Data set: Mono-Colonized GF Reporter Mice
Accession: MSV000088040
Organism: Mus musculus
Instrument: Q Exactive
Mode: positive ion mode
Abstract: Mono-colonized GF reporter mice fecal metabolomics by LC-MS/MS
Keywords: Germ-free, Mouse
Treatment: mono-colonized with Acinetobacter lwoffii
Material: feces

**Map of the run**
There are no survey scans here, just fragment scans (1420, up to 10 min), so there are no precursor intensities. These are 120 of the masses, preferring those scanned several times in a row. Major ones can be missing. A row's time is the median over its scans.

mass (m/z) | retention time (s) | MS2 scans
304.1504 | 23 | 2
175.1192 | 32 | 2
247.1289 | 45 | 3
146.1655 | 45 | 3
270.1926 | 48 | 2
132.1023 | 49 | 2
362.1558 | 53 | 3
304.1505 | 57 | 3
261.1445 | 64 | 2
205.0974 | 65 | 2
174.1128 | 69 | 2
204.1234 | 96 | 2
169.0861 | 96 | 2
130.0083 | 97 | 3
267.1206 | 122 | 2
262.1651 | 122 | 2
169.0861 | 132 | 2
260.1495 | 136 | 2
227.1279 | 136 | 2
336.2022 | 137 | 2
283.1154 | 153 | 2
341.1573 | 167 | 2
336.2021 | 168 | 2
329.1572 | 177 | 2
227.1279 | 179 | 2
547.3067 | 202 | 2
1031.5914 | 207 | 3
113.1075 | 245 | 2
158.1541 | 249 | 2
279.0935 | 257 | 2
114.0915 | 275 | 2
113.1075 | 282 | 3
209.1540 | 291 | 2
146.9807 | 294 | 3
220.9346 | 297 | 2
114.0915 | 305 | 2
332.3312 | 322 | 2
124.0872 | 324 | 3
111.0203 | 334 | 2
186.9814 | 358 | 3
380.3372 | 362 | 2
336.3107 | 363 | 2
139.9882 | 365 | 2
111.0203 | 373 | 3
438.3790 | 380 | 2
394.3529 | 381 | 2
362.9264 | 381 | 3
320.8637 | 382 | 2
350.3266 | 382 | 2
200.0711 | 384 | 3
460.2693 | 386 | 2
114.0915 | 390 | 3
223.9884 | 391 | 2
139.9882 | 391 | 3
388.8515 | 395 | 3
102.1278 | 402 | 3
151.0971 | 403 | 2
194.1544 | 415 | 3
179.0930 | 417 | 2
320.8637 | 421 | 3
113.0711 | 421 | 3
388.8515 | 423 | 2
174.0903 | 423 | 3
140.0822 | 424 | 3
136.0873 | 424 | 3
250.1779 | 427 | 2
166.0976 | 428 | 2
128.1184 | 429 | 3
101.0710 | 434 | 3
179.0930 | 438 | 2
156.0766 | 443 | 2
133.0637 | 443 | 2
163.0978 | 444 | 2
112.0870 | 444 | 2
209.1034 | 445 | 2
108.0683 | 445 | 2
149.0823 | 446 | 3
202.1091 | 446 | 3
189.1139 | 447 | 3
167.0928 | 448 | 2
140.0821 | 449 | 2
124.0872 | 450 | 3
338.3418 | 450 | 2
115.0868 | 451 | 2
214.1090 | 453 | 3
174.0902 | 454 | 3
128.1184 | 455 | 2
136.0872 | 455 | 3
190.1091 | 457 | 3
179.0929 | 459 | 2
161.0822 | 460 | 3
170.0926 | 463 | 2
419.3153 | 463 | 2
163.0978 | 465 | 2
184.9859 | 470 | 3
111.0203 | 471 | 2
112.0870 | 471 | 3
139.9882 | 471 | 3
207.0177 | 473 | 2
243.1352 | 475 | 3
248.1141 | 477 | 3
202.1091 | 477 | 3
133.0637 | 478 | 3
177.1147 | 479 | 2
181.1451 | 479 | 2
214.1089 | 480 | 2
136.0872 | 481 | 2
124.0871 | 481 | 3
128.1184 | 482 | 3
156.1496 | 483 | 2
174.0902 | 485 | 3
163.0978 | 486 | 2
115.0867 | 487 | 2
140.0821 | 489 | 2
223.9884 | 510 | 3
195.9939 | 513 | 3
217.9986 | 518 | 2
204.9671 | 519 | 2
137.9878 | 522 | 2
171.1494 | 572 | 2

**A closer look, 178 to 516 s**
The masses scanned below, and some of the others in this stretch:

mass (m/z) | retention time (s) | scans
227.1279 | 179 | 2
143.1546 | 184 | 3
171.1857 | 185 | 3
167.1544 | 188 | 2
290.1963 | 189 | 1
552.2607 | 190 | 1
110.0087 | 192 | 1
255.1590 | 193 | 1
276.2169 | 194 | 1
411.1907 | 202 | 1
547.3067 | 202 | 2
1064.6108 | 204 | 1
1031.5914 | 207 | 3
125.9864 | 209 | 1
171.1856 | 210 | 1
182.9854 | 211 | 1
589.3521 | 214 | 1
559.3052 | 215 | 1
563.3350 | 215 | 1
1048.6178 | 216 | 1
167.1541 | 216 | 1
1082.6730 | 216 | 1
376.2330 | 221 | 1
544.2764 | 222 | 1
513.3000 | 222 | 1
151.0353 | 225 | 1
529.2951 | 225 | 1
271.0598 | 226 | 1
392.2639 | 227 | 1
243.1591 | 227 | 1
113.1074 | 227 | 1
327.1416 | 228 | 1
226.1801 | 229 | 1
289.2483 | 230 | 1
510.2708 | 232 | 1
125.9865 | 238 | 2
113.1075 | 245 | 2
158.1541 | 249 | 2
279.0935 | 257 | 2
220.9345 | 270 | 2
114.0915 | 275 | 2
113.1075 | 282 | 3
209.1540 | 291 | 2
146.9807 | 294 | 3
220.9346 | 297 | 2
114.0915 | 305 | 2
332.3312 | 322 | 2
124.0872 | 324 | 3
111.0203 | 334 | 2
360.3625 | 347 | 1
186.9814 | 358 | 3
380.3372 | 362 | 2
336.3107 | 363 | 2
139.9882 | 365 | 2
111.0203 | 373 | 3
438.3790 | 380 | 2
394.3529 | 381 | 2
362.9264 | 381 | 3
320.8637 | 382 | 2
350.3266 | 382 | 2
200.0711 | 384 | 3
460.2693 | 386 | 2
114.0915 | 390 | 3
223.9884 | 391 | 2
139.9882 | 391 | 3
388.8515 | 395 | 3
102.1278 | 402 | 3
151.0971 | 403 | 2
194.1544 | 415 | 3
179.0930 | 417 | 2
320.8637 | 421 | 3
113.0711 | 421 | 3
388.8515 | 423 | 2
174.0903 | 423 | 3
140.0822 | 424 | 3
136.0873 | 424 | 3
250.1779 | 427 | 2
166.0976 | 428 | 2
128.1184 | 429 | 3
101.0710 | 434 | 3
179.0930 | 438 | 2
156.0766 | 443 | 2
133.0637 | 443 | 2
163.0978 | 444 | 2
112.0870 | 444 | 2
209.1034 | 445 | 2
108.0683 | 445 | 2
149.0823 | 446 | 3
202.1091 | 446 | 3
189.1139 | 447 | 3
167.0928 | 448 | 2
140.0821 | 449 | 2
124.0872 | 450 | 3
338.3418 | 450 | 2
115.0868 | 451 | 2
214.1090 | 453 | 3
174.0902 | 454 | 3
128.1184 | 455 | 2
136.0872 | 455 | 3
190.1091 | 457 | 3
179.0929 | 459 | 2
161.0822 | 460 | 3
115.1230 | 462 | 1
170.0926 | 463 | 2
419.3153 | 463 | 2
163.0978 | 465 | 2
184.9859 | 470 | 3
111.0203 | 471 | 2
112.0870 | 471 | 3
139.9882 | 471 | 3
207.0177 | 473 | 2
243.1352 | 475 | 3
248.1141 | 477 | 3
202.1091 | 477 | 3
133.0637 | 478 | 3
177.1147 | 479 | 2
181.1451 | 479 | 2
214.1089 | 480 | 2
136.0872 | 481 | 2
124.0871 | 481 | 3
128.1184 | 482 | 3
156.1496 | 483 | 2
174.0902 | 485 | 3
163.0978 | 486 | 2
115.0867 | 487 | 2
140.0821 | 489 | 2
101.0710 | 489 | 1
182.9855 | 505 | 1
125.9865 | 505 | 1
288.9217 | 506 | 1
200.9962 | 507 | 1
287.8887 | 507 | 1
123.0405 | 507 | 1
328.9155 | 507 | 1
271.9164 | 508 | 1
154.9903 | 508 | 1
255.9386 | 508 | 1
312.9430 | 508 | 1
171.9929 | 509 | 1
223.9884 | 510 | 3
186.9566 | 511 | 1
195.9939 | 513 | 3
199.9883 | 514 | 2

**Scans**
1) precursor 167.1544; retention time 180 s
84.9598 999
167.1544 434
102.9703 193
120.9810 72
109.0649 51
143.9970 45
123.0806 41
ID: Ion formula probably C10H19N2+. This spectrum alone may not be enough to confirm it. Much of the strong signal is not assigned to this ion.

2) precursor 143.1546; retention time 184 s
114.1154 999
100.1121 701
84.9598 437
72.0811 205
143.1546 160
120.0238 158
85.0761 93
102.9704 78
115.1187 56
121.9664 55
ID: Likely formula C8H18N2 ([M+H]+, ion C8H19N2+).

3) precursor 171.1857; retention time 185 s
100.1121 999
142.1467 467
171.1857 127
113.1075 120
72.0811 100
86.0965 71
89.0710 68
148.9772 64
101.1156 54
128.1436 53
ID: Likely formula C10H22N2 ([M+H]+, ion C10H23N2+).
Structure candidates for C10H22N2 [M+H]+, most likely first:
N,N,N',N'-tetraethylethene-1,2-diamine, CCN(C=CN(CC)CC)CC 17%
something else 83%

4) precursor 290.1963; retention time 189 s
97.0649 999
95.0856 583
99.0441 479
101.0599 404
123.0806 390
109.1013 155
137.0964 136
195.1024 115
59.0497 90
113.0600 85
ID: Likely formula C14H24O5 ([M+NH4]+, ion C14H28NO5+). This scan alone may not settle the call.

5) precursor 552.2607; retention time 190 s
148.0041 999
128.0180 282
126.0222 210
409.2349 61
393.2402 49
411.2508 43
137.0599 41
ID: Likely formula C26H43NO8S ([M+Na]+, ion C26H43NNaO8S+). Likely class: Steroids and steroid derivatives.
Structure candidates for C26H43NO8S [M+Na]+, most likely first:
CC(CCC(=O)NCCS(=O)(=O)O)C1CCC2C3C(O)C(O)C4CC(=O)CCC4(C)C3CC(O)C12C 19%
something else 81%

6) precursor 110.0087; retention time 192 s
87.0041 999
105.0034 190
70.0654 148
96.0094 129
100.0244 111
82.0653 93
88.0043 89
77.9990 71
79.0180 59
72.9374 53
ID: Reads as magnesium adduct ion (MgC3H4NO2+).

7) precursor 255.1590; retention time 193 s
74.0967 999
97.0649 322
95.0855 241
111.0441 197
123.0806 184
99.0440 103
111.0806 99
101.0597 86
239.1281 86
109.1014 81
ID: Likely formula C14H22O4 ([M+H]+, ion C14H23O4+).

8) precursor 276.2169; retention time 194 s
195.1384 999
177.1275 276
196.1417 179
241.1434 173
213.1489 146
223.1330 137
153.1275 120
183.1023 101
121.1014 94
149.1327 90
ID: Likely formula C14H26O4 ([M+NH4]+, ion C14H30NO4+).

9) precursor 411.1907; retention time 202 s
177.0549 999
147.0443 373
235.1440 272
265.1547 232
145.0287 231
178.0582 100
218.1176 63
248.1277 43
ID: Likely COc1cc(C=CC(=O)NCCCCNC(=O)C=Cc2ccc(O)cc2)ccc1O (C23H26N2O5, [M+H]+). Likely class: Cinnamic acids and derivatives.
Structure candidates for C23H26N2O5 [M+H]+, most likely first:
COc1cc(C=CC(=O)NCCCCNC(=O)C=Cc2ccc(O)cc2)ccc1O 72%
Coumaroyl feruloylputrescine, COc1cc(C=CC(=O)N(CCCCN)C(=O)C=Cc2ccc(O)cc2)ccc1O 4%
something else 24%

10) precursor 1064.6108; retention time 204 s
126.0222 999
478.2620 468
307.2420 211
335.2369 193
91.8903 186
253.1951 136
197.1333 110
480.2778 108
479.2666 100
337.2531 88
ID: No confident match or formula.

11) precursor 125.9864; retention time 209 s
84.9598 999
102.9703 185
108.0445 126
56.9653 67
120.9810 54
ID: Reads as calcium adduct ion (CaC3H4NO2+).

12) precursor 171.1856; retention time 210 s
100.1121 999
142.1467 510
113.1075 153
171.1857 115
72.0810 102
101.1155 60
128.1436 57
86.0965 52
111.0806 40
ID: Likely formula C10H22N2 ([M+H]+, ion C10H23N2+).
Structure candidates for C10H22N2 [M+H]+, most likely first:
N,N,N',N'-tetraethylethene-1,2-diamine, CCN(C=CN(CC)CC)CC 17%
something else 83%

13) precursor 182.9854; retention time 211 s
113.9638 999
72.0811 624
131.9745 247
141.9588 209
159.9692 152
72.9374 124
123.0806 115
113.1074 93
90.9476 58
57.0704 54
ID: Reads as iron adduct ion (FeC5H7N2O2+).

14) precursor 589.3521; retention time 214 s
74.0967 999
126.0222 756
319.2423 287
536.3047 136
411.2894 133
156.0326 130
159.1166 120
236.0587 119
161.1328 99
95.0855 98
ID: Ion formula probably C29H53N2O8S+.

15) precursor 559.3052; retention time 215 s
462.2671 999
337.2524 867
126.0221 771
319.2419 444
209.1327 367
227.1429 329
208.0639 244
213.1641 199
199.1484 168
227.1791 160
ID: Ion formula probably C27H47N2O8S+.

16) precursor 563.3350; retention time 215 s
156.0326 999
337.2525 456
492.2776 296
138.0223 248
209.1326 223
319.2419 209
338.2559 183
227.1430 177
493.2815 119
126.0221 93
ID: Peaks explained: 492.2776 C27H42NO5S+, 227.1430 C16H19O+, 156.0326 C3H10NO4S+, 138.0223 C3H8NO3S+, 126.0221 C2H8NO3S+. Likely CC(CCC(=O)NC(CO)CS(=O)(=O)O)C1CCC2C3C(O)CC4CC(O)CCC4(C)C3CC(O)C12C (C27H47NO8S, [M+NH4]+). Likely class: Steroids and steroid derivatives.
Structure candidates for C27H47NO8S [M+NH4]+, most likely first:
CC(CCC(=O)NC(CO)CS(=O)(=O)O)C1CCC2C3C(O)CC4CC(O)CCC4(C)C3CC(O)C12C 70%
something else 30%

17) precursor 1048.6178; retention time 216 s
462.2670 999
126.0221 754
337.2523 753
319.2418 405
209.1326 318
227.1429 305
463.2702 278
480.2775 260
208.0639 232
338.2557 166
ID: [2M+NH4]+ of C26H45NO7S; probably Taurocholic acid, CC(CCC(=O)NCCS(=O)(=O)O)C1CCC2C3C(O)CC4CC(O)CCC4(C)C3CC(O)C12C or a near isomer. Likely class: Steroids and steroid derivatives. Another ion of the same compound would help confirm this.

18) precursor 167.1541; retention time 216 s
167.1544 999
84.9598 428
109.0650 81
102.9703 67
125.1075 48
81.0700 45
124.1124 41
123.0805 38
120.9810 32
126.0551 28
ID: Losses from the precursor: C3H6 to 125.1075. Ion formula probably C10H19N2+. This spectrum alone may not be enough to confirm it.

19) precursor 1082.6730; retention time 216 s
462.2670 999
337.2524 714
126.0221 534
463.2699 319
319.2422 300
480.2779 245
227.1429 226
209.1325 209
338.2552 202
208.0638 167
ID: No annotation.

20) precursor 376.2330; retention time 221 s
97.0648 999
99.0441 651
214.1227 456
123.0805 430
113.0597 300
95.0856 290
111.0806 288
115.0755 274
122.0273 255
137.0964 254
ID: Fragments: 123.0805 C8H11O+, 113.0597 C6H9O2+, 99.0441 C5H7O2+, 97.0648 C6H9O+. Ion formula probably C18H34NO7+.

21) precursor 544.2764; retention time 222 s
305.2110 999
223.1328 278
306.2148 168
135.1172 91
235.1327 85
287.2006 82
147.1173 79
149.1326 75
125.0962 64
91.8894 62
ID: Ion formula probably C26H42NO11+.

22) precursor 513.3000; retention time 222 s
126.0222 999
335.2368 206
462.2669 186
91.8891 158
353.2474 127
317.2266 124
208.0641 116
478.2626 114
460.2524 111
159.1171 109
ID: Losses from the precursor: H2O + NH3 to 478.2626. Likely formula C26H41NO6S ([M+NH4]+, ion C26H45N2O6S+). Likely class: Steroids and steroid derivatives. This scan alone may not settle the call.

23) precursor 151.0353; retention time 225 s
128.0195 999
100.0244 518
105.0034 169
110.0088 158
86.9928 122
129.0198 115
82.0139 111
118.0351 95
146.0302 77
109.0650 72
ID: Reads as magnesium adduct ion (MgC5H7N2O2+).

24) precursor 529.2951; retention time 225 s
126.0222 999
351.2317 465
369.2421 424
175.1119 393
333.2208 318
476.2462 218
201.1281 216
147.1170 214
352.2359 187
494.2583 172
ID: Losses from the precursor: H2O + NH3 to 494.2583. Assigned ions: 175.1119 C12H15O+, 126.0222 C2H8NO3S+. Ion formula probably C26H45N2O7S+.

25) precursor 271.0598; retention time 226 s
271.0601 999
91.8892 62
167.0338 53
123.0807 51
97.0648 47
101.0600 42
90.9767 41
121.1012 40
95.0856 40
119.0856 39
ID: Ion formula probably C15H11O5+. This scan alone may not settle the call.

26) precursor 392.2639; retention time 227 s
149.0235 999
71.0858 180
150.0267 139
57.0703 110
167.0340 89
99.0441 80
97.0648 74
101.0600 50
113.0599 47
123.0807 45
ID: Likely formula C19H34O7 ([M+NH4]+, ion C19H38NO7+). This scan alone may not settle the call.

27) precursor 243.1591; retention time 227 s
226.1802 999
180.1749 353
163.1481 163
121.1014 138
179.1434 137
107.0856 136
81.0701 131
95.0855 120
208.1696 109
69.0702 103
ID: Losses from the precursor: CH2O2 + H2O to 179.1434. Composition C13H23O4+; not identified further. This scan alone may not settle the call. Much of the strong signal is not assigned to this ion.

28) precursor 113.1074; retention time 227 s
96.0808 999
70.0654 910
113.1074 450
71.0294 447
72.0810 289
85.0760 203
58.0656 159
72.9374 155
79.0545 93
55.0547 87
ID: Losses from the precursor: NH3 to 96.0808, C2H4 to 85.0760. Likely formula C6H12N2 ([M+H]+, ion C6H13N2+).

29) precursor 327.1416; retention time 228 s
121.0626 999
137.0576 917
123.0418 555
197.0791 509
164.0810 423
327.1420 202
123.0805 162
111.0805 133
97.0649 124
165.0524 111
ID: Peaks explained: 197.0791 C8H14NaO4+, 137.0576 C6H10NaO2+, 123.0418 C5H8NaO2+, 121.0626 C6H10NaO+. Likely formula C14H24O7 ([M+Na]+, ion C14H24NaO7+).

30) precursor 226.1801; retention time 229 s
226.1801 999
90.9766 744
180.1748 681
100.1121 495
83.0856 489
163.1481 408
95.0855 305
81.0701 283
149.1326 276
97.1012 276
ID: Losses from the precursor: CH2O2 to 180.1748. Assigned product ions: 180.1748 C12H22N+, 100.1121 C6H14N+. Ion formula probably C13H24NO2+.

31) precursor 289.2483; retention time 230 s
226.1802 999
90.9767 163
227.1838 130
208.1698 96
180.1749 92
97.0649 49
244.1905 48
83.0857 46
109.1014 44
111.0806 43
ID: Ion formula probably C15H33N2O3+.

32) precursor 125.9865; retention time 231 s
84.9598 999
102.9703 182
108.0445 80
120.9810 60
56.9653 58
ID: Reads as calcium adduct ion (CaC3H4NO2+).

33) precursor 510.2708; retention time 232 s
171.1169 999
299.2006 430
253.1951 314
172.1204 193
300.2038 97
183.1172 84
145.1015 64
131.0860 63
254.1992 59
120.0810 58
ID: Fragment formulas: 299.2006 C20H27O2+, 171.1169 C13H15+. Ion formula probably C26H40NO9+.

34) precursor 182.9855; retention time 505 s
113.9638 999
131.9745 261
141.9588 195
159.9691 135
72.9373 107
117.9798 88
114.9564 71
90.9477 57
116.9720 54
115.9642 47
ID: Likely inorganic or metal-containing ion.

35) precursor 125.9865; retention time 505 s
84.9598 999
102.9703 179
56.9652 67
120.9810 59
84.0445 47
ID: Reads as calcium adduct ion (CaC3H4NO2+).

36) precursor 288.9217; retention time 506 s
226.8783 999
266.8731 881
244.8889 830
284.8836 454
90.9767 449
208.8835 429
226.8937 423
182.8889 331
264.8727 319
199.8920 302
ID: Likely inorganic or metal-containing ion.

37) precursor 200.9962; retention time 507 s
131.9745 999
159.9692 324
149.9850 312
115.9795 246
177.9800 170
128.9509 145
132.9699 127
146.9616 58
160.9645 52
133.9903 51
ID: Likely inorganic or metal-containing ion.

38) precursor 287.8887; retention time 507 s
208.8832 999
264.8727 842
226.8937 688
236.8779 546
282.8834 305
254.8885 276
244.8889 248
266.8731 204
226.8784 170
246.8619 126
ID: Likely inorganic or metal-containing ion.

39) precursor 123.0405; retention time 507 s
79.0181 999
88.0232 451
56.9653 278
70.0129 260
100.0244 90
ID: Reads as magnesium adduct ion (MgC4H7N2O+). This scan alone may not settle the call.

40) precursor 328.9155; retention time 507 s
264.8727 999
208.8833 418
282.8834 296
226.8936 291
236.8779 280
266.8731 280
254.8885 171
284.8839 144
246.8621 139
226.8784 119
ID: Likely inorganic or metal-containing ion.

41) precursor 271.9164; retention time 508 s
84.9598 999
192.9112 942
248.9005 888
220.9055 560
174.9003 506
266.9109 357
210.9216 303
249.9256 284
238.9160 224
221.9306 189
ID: Likely inorganic or metal-containing ion.

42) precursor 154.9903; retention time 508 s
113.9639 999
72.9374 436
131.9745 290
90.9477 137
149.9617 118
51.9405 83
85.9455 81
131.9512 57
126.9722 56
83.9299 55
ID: Likely inorganic or metal-containing ion.

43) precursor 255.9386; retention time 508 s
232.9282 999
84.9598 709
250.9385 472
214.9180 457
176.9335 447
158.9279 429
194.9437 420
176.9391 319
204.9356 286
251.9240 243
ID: Likely inorganic or metal-containing ion.

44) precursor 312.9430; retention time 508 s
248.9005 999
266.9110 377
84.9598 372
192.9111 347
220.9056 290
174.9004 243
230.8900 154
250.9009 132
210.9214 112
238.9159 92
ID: Likely inorganic or metal-containing ion.

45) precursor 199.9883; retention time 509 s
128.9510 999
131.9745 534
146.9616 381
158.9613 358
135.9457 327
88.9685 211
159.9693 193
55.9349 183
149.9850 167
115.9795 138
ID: Likely inorganic or metal-containing ion.

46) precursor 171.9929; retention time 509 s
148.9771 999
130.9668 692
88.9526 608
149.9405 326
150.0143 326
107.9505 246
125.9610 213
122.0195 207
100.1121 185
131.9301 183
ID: Likely inorganic or metal-containing ion.

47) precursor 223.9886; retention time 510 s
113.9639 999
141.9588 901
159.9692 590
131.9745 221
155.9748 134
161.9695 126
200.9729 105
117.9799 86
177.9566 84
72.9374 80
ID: Likely inorganic or metal-containing ion.

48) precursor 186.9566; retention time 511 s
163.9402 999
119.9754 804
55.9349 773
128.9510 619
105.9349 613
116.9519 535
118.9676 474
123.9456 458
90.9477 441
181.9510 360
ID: Likely inorganic or metal-containing ion.

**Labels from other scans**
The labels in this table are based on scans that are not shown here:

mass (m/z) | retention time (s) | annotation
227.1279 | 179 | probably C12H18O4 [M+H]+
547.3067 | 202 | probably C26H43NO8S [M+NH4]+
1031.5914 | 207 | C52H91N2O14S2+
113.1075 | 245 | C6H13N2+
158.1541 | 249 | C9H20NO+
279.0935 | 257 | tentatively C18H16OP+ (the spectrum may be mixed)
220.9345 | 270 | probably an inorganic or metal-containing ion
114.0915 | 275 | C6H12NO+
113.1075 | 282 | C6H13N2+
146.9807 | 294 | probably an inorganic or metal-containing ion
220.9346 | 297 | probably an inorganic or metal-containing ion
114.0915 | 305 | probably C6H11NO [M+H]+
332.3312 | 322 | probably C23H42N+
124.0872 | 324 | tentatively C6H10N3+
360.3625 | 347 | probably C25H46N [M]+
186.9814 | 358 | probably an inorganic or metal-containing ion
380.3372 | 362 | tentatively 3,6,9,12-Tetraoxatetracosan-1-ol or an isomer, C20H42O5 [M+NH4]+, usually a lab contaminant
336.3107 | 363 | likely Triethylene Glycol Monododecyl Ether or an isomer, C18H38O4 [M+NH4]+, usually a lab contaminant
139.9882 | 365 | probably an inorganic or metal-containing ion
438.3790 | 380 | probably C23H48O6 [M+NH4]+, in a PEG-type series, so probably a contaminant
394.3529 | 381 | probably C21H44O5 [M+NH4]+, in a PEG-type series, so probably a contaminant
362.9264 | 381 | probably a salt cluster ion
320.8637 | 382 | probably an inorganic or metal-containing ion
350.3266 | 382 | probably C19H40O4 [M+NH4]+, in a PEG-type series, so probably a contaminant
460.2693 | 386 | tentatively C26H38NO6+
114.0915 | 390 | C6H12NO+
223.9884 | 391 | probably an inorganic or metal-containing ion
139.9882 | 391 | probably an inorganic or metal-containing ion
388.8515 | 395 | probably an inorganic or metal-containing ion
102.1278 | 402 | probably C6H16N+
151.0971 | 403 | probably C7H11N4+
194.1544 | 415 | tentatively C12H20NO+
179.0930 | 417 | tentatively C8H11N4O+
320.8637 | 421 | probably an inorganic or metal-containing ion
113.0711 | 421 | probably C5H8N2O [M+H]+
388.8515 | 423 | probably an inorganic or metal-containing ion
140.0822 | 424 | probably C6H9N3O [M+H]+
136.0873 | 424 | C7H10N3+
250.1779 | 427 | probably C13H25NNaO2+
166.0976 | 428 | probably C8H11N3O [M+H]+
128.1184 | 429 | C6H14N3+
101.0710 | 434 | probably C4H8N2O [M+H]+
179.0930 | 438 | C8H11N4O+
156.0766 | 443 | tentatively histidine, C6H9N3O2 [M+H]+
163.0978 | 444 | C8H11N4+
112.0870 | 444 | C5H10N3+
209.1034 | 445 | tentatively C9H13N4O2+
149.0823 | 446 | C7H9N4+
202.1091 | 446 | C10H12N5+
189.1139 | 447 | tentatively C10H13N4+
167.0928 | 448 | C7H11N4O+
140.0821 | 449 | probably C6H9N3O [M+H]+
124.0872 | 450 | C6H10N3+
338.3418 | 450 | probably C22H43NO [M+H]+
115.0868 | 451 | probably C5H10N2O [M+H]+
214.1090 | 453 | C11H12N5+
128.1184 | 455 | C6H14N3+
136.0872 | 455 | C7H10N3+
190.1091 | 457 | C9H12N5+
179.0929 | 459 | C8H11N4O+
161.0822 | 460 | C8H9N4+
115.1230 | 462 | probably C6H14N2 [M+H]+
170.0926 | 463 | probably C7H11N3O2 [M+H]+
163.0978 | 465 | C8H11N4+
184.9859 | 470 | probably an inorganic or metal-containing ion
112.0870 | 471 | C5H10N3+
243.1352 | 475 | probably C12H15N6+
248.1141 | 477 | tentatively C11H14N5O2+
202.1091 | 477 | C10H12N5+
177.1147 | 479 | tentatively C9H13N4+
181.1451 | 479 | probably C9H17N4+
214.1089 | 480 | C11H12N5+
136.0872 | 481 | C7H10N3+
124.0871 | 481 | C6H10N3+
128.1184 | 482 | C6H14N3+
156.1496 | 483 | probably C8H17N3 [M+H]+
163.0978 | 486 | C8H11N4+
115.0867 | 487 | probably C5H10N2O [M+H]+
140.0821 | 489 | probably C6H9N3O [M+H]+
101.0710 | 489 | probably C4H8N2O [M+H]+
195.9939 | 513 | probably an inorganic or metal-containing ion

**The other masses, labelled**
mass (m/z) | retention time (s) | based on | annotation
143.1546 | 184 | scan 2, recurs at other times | probably C8H18N2 [M+H]+ (perhaps background, or a peak's tail)
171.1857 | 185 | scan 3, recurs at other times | probably C10H22N2 [M+H]+ (perhaps background, or a peak's tail)
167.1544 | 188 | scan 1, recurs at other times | tentatively C10H19N2+ (the spectrum may be mixed) (perhaps background, or a peak's tail)
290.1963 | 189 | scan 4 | probably C14H24O5 [M+NH4]+
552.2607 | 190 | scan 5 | probably C26H43NO8S [M+Na]+
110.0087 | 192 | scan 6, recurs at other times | probably a magnesium adduct ion (perhaps background, or a peak's tail)
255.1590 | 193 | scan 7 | probably C14H22O4 [M+H]+
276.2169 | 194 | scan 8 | probably C14H26O4 [M+NH4]+
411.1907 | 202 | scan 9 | likely COc1cc(C=CC(=O)NCCCCNC(=O)C=Cc2ccc(O)cc2)ccc1O, C23H26N2O5 [M+H]+
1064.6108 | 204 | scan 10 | unassigned
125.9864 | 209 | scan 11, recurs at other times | probably a calcium adduct ion (perhaps background, or a peak's tail)
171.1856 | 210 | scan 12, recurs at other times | probably C10H22N2 [M+H]+ (perhaps background, or a peak's tail)
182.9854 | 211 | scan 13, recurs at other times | probably an iron adduct ion (perhaps background, or a peak's tail)
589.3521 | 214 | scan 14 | tentatively C29H53N2O8S+
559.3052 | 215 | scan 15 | tentatively C27H47N2O8S+
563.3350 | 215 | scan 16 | likely CC(CCC(=O)NC(CO)CS(=O)(=O)O)C1CCC2C3C(O)CC4CC(O)CCC4(C)C3CC(O)C12C, C27H47NO8S [M+NH4]+
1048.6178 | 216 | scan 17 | likely Taurocholic acid or an isomer, C26H45NO7S [2M+NH4]+
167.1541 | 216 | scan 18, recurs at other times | tentatively C10H19N2+ (perhaps background, or a peak's tail)
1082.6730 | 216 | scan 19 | unassigned
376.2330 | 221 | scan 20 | tentatively C18H34NO7+
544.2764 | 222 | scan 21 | tentatively C26H42NO11+
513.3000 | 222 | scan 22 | probably C26H41NO6S [M+NH4]+
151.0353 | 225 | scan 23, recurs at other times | probably a magnesium adduct ion (perhaps background, or a peak's tail)
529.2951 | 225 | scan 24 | tentatively C26H45N2O7S+
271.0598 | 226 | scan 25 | tentatively C15H11O5+
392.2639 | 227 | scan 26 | probably C19H34O7 [M+NH4]+
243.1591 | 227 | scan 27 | probably C13H23O4+ (the spectrum may be mixed)
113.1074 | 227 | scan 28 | probably C6H12N2 [M+H]+
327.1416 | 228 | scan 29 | probably C14H24O7 [M+Na]+
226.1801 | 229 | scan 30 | tentatively C13H24NO2+
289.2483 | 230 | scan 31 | tentatively C15H33N2O3+
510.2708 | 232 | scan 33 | tentatively C26H40NO9+
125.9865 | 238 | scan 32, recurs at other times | probably a calcium adduct ion (perhaps background, or a peak's tail)
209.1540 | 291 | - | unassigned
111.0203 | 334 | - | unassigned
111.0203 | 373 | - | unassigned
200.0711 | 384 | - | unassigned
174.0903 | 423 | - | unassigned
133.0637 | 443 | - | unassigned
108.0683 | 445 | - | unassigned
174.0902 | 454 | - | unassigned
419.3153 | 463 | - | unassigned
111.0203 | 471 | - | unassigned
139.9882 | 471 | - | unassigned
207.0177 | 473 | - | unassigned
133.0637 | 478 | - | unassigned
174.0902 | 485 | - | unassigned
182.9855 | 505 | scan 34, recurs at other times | probably an inorganic or metal-containing ion (perhaps background, or a peak's tail)
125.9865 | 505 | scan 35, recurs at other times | probably a calcium adduct ion (perhaps background, or a peak's tail)
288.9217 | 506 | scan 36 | probably an inorganic or metal-containing ion
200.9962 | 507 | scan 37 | probably an inorganic or metal-containing ion
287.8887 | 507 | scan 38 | probably an inorganic or metal-containing ion
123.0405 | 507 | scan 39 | probably a magnesium adduct ion
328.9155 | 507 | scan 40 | probably an inorganic or metal-containing ion
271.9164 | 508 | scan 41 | probably an inorganic or metal-containing ion
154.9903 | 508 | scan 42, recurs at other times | probably an inorganic or metal-containing ion (perhaps background, or a peak's tail)
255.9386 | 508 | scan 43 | probably an inorganic or metal-containing ion
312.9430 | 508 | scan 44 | probably an inorganic or metal-containing ion
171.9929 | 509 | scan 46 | probably an inorganic or metal-containing ion
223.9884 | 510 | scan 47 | probably an inorganic or metal-containing ion
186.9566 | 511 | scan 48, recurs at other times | probably an inorganic or metal-containing ion (perhaps background, or a peak's tail)
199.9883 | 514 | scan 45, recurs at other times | probably an inorganic or metal-containing ion (perhaps background, or a peak's tail)